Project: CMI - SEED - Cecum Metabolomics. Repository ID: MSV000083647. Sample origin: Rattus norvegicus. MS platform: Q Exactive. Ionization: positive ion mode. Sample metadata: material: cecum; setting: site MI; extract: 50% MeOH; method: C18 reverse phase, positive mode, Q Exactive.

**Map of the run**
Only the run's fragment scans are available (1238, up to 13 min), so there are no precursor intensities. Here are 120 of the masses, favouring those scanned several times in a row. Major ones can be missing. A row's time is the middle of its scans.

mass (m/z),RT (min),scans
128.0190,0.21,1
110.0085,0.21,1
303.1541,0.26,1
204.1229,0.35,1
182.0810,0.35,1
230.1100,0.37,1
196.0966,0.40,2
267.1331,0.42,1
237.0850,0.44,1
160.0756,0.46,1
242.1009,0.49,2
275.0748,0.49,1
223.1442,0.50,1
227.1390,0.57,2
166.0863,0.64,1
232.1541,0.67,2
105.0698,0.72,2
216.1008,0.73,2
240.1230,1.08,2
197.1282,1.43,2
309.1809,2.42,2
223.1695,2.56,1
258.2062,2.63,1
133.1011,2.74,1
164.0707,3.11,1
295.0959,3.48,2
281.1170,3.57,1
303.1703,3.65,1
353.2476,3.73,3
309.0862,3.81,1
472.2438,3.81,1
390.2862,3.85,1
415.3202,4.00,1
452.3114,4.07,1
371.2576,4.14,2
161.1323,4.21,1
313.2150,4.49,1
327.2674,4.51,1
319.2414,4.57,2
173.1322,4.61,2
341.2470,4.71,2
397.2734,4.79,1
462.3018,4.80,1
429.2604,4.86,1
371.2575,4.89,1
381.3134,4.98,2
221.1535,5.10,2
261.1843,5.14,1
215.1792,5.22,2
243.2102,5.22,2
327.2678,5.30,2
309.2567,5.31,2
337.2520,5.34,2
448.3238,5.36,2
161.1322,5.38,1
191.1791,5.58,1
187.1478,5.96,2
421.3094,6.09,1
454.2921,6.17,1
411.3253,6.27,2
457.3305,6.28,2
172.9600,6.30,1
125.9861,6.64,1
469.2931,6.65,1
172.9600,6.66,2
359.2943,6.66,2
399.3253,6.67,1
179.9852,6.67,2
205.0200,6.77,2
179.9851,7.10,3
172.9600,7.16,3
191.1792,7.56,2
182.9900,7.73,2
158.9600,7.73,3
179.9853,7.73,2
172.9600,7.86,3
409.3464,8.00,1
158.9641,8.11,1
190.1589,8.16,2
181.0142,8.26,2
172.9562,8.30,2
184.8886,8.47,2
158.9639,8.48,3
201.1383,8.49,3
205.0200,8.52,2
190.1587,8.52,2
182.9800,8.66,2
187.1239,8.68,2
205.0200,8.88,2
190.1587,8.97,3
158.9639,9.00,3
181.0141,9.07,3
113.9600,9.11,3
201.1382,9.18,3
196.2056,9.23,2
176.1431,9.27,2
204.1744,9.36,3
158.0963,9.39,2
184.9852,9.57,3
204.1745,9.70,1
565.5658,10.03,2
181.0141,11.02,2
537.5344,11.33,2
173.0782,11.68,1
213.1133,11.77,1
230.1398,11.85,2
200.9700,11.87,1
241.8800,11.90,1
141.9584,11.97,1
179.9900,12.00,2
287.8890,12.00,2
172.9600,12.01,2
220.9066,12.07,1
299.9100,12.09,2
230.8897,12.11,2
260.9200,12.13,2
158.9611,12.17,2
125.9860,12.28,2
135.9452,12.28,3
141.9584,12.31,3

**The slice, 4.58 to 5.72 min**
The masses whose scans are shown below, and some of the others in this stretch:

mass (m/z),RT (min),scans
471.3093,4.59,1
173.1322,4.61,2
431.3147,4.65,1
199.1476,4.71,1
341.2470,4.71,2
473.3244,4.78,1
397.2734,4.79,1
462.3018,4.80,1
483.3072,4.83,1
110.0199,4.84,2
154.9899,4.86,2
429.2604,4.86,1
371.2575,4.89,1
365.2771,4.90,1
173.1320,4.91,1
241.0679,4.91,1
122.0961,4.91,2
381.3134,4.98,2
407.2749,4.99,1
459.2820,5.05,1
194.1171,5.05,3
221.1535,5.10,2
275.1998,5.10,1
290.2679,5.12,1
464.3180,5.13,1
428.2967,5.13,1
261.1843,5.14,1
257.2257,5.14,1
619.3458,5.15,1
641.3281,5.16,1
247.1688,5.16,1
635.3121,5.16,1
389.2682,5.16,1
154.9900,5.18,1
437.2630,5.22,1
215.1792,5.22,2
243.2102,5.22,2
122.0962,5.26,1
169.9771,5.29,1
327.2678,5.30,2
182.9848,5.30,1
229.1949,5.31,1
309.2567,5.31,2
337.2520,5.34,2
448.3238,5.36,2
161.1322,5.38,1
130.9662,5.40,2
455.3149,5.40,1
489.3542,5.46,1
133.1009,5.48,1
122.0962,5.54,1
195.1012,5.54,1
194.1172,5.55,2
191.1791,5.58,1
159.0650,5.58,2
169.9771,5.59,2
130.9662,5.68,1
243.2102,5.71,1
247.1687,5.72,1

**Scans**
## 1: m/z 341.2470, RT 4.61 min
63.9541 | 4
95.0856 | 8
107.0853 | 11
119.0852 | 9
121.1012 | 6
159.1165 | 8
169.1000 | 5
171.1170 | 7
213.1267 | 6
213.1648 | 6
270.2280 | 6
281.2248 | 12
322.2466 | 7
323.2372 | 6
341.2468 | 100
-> The ion is C23H33O2+.
Assigned peaks:
m/z 341.2468 C23H33O2+ precursor
m/z 323.2372 C23H31O+
m/z 213.1267 C15H17O+
m/z 171.1170 C13H15+
m/z 169.1000 C13H13+
m/z 159.1165 C12H15+
m/z 121.1012 C9H13+
m/z 119.0852 C9H11+
m/z 107.0853 C8H11+
m/z 95.0856 C7H11+
Chance of each structure for C23H32O2 [M+H]+:
0.28 C#CC1(OC(C)=O)CCC2C3CCC4CC=CCC4(C)C3CCC21C
0.72 not listed

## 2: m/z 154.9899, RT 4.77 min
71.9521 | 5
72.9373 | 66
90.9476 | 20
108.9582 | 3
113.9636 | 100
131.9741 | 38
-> Likely inorganic or metal-containing ion.

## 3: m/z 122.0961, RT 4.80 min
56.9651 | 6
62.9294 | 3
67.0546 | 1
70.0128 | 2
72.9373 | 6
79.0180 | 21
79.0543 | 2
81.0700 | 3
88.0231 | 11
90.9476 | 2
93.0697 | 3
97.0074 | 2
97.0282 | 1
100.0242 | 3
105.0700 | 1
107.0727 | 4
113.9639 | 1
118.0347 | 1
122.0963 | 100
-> The ion is C8H12N+. This scan alone may not settle the call.

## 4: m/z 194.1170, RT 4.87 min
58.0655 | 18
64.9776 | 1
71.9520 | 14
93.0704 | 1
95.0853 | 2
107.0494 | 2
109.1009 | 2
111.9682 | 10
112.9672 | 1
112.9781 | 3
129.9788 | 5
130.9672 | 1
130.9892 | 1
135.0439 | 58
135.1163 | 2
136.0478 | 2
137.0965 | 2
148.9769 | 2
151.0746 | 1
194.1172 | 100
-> Likely formula C11H16NO2 ([M]+, ion C11H16NO2+).
Assigned peaks:
m/z 194.1172 C11H16NO2+ precursor
m/z 135.0439 C8H7O2+
m/z 58.0655 C3H8N+
Chance of each structure for C11H16NO2 [M]+:
0.48 (4-carboxyphenyl)methyl-trimethylazanium, C[N+](C)(C)Cc1ccc(C(=O)O)cc1
0.03 (3-carboxyphenyl)methyl-trimethylazanium, C[N+](C)(C)Cc1cccc(C(=O)O)c1
0.49 not listed

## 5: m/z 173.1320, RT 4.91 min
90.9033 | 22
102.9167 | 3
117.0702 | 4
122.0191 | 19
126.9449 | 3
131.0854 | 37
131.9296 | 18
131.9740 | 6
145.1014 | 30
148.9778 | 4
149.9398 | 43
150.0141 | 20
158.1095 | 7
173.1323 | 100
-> Tentative composition C13H17+.

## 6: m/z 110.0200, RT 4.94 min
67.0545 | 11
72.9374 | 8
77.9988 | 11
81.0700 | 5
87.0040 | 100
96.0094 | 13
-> Likely inorganic or metal-containing ion. This scan alone may not settle the call.

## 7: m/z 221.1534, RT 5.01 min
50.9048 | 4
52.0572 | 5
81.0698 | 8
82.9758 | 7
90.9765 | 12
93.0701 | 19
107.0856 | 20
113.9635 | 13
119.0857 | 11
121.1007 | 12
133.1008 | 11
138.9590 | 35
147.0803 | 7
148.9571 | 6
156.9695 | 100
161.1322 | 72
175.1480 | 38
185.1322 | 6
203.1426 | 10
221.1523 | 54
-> Likely formula C14H20O2 ([M+H]+, ion C14H21O2+).
Assigned peaks:
m/z 221.1523 C14H21O2+ precursor
m/z 203.1426 C14H19O+
m/z 185.1322 C14H17+
m/z 175.1480 C13H19+
m/z 161.1322 C12H17+
m/z 147.0803 C10H11O+
m/z 133.1008 C10H13+
m/z 121.1007 C9H13+
m/z 119.0857 C9H11+
m/z 107.0856 C8H11+
m/z 93.0701 C7H9+
m/z 81.0698 C6H9+
Chance of each structure for C14H20O2 [M+H]+:
0.10 C=C1CCCC2(C)CC3OC(=O)CC3CC12
0.90 not listed

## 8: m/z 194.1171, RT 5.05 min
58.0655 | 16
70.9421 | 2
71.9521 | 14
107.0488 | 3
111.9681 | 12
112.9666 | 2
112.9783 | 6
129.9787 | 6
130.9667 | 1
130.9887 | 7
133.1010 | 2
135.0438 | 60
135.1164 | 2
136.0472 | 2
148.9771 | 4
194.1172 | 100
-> Likely formula C11H16NO2 ([M]+, ion C11H16NO2+).
Assigned peaks:
m/z 194.1172 C11H16NO2+ precursor
m/z 135.0438 C8H7O2+
m/z 133.1010 C10H13+
m/z 107.0488 C7H7O+
m/z 58.0655 C3H8N+
Chance of each structure for C11H16NO2 [M]+:
0.48 (4-carboxyphenyl)methyl-trimethylazanium, C[N+](C)(C)Cc1ccc(C(=O)O)cc1
0.03 (3-carboxyphenyl)methyl-trimethylazanium, C[N+](C)(C)Cc1cccc(C(=O)O)c1
0.49 not listed

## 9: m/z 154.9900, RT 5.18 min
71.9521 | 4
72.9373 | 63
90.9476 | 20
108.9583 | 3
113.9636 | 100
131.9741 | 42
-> Likely inorganic or metal-containing ion.

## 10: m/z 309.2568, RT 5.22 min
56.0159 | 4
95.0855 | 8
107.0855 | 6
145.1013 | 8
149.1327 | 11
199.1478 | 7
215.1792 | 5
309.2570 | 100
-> The ion is C23H33+. This scan alone may not settle the call.
Assigned peaks:
m/z 309.2570 C23H33+ precursor
m/z 215.1792 C16H23+
m/z 199.1478 C15H19+
m/z 149.1327 C11H17+
m/z 145.1013 C11H13+
m/z 107.0855 C8H11+
m/z 95.0855 C7H11+

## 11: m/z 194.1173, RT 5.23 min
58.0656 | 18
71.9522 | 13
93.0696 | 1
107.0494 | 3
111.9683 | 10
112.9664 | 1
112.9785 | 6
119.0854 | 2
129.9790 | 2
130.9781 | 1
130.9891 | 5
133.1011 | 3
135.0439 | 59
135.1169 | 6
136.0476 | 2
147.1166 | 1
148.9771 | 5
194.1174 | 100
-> Likely formula C11H16NO2 ([M]+, ion C11H16NO2+).
Assigned peaks:
m/z 194.1174 C11H16NO2+ precursor
m/z 135.1169 C10H15+
m/z 135.0439 C8H7O2+
m/z 133.1011 C10H13+
m/z 107.0494 C7H7O+
m/z 58.0656 C3H8N+
Chance of each structure for C11H16NO2 [M]+:
0.48 (4-carboxyphenyl)methyl-trimethylazanium, C[N+](C)(C)Cc1ccc(C(=O)O)cc1
0.03 (3-carboxyphenyl)methyl-trimethylazanium, C[N+](C)(C)Cc1cccc(C(=O)O)c1
0.49 not listed

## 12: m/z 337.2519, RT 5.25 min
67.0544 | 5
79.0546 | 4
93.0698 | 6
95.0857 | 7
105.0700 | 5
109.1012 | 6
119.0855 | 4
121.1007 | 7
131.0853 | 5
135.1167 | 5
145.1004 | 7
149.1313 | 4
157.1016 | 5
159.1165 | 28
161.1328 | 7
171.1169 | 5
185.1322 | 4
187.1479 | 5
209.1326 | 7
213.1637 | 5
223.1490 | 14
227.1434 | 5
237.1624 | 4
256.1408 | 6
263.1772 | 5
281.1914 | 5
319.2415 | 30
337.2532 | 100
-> Tentative composition C24H33O+.
Assigned peaks:
m/z 337.2532 C24H33O+ precursor
m/z 319.2415 C24H31+
m/z 227.1434 C16H19O+
m/z 213.1637 C16H21+
m/z 209.1326 C16H17+
m/z 187.1479 C14H19+
m/z 185.1322 C14H17+
m/z 171.1169 C13H15+
m/z 161.1328 C12H17+
m/z 159.1165 C12H15+
m/z 157.1016 C12H13+
m/z 145.1004 C11H13+
m/z 135.1167 C10H15+
m/z 131.0853 C10H11+
m/z 121.1007 C9H13+
m/z 119.0855 C9H11+
m/z 109.1012 C8H13+
m/z 105.0700 C8H9+
m/z 95.0857 C7H11+
m/z 93.0698 C7H9+
m/z 79.0546 C6H7+
m/z 67.0544 C5H7+
Chance of each structure for C24H36O3 [M+H-2H2O]+:
0.16 CC(CCC(=O)O)C1CCC2C3C(=O)CC4CC=CCC4(C)C3CCC12C (in silico)
0.84 not listed

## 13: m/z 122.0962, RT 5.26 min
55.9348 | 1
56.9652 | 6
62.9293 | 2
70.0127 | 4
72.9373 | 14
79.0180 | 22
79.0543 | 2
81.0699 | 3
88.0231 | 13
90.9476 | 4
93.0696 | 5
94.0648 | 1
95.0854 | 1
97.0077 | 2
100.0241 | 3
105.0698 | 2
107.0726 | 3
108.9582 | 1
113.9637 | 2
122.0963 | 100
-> The ion is C8H12N+. This scan alone may not settle the call.

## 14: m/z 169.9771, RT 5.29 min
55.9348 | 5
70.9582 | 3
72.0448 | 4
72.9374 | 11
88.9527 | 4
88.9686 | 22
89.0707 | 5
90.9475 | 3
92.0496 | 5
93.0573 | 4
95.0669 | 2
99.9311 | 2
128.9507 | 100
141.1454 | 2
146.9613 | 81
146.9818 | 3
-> Likely inorganic or metal-containing ion.

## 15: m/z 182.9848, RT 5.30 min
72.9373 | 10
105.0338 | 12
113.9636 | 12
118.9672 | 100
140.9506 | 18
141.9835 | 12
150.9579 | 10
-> Likely inorganic or metal-containing ion.

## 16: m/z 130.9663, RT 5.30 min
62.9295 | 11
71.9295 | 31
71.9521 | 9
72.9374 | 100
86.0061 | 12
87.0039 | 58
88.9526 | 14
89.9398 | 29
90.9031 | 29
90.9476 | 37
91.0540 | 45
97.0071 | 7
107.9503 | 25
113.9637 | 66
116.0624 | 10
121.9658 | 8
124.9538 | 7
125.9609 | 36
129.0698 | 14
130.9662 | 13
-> Likely inorganic or metal-containing ion.

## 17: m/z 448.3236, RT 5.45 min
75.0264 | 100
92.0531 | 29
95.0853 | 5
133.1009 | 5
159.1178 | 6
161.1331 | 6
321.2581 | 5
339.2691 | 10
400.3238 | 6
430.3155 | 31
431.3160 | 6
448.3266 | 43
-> Tentative composition C27H46NO2S+.
Assigned peaks:
m/z 448.3266 C27H46NO2S+ precursor
m/z 339.2691 C24H35O+
m/z 321.2581 C24H33+
m/z 161.1331 C12H17+
m/z 133.1009 C10H13+
m/z 95.0853 C7H11+
m/z 92.0531 C3H10NS+
m/z 75.0264 C3H7S+
Chance of each structure for C27H47NO3S [M+H-H2O]+:
0.41 CSCCNC(=O)CCC(C)C1CCC2C3C(O)CC4CC(O)CCC4(C)C3CCC12C
0.05 CSCCNC(=O)CCC(C)C1CCC2C3CCC4CC(O)CCC4(C)C3CC(O)C12C
0.54 not listed

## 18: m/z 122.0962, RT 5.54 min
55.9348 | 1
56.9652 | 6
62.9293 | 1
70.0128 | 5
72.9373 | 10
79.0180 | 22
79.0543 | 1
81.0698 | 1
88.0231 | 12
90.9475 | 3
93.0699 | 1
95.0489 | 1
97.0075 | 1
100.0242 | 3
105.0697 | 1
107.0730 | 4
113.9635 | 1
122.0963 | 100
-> The ion is C8H12N+. This scan alone may not settle the call.

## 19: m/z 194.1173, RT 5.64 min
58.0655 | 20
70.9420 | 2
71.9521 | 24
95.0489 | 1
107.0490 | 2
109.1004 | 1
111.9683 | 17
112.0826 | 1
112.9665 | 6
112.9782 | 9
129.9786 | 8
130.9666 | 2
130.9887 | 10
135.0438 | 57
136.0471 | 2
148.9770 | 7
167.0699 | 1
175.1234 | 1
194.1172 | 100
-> Likely formula C11H16NO2 ([M]+, ion C11H16NO2+).

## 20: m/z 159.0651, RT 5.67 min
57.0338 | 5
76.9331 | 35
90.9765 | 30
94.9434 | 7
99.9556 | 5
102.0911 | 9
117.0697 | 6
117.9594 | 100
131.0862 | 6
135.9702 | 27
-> Likely inorganic or metal-containing ion. This scan alone may not settle the call.

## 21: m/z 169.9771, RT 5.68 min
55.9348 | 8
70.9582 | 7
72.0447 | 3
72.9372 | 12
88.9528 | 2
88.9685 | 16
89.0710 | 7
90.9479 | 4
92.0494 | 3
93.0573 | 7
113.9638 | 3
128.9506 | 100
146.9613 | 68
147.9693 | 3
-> Likely inorganic or metal-containing ion.

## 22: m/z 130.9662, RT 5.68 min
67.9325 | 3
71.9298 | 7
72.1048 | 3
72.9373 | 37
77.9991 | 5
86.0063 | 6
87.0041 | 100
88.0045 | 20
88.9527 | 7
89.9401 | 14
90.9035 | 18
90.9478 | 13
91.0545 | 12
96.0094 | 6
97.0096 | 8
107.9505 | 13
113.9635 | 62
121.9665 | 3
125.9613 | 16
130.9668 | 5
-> Likely inorganic or metal-containing ion.

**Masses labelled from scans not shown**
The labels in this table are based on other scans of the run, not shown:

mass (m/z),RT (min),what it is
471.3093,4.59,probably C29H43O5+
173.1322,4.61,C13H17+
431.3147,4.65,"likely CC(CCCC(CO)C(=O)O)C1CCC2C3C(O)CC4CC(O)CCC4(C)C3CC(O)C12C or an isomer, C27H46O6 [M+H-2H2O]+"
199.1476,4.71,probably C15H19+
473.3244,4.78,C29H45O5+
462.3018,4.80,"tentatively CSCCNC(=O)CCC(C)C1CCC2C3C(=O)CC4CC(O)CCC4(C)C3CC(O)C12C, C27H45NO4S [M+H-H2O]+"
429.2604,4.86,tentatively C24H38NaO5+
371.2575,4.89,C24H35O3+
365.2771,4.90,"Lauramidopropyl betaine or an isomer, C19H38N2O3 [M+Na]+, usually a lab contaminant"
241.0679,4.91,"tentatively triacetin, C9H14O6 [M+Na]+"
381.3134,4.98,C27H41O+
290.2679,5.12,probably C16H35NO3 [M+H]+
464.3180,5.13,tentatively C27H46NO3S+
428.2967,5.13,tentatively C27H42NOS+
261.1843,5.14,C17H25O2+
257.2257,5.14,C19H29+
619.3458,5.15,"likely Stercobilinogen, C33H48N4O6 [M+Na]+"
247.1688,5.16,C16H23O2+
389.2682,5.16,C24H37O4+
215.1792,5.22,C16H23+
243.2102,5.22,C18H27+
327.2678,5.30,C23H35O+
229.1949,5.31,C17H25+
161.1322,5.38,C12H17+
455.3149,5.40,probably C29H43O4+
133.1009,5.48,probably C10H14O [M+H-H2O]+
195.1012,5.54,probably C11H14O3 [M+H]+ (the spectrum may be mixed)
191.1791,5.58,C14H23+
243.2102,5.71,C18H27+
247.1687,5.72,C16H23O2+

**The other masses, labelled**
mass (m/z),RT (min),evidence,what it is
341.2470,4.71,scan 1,C23H33O2+
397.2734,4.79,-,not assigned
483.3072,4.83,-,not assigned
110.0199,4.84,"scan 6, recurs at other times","probably an inorganic or metal-containing ion (perhaps background, or a peak's tail)"
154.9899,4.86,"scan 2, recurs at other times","probably an inorganic or metal-containing ion (perhaps background, or a peak's tail)"
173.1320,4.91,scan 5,tentatively C13H17+
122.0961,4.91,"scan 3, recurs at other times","probably C8H12N+ (perhaps background, or a peak's tail)"
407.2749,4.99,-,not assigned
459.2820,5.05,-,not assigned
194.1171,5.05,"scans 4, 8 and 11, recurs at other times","probably C11H16NO2 [M]+ (perhaps background, or a peak's tail)"
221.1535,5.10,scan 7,probably C14H20O2 [M+H]+
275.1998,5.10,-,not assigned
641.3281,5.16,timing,probably [M+2Na-H]+ of the molecule that gives 619.3458 (likely Stercobilinogen)
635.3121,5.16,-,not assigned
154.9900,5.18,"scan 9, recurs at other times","probably an inorganic or metal-containing ion (perhaps background, or a peak's tail)"
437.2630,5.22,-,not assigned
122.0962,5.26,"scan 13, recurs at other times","probably C8H12N+ (perhaps background, or a peak's tail)"
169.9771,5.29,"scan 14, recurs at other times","probably an inorganic or metal-containing ion (perhaps background, or a peak's tail)"
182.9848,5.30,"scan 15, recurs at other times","probably an inorganic or metal-containing ion (perhaps background, or a peak's tail)"
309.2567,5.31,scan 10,probably C23H33+
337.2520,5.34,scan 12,tentatively C24H33O+
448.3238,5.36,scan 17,tentatively C27H46NO2S+
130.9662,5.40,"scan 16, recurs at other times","probably an inorganic or metal-containing ion (perhaps background, or a peak's tail)"
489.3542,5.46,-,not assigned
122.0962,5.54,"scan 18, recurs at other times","probably C8H12N+ (perhaps background, or a peak's tail)"
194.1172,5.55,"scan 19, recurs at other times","probably C11H16NO2 [M]+ (perhaps background, or a peak's tail)"
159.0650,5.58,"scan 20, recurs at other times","probably an inorganic or metal-containing ion (perhaps background, or a peak's tail)"
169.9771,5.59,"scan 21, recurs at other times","probably an inorganic or metal-containing ion (perhaps background, or a peak's tail)"
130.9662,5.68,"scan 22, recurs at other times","probably an inorganic or metal-containing ion (perhaps background, or a peak's tail)"

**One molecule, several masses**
- At 5.15 min, 2 masses probably come from one molecule, likely Stercobilinogen (C33H48N4O6): 619.3458 [M+Na]+ and 641.3281 [M+2Na-H]+.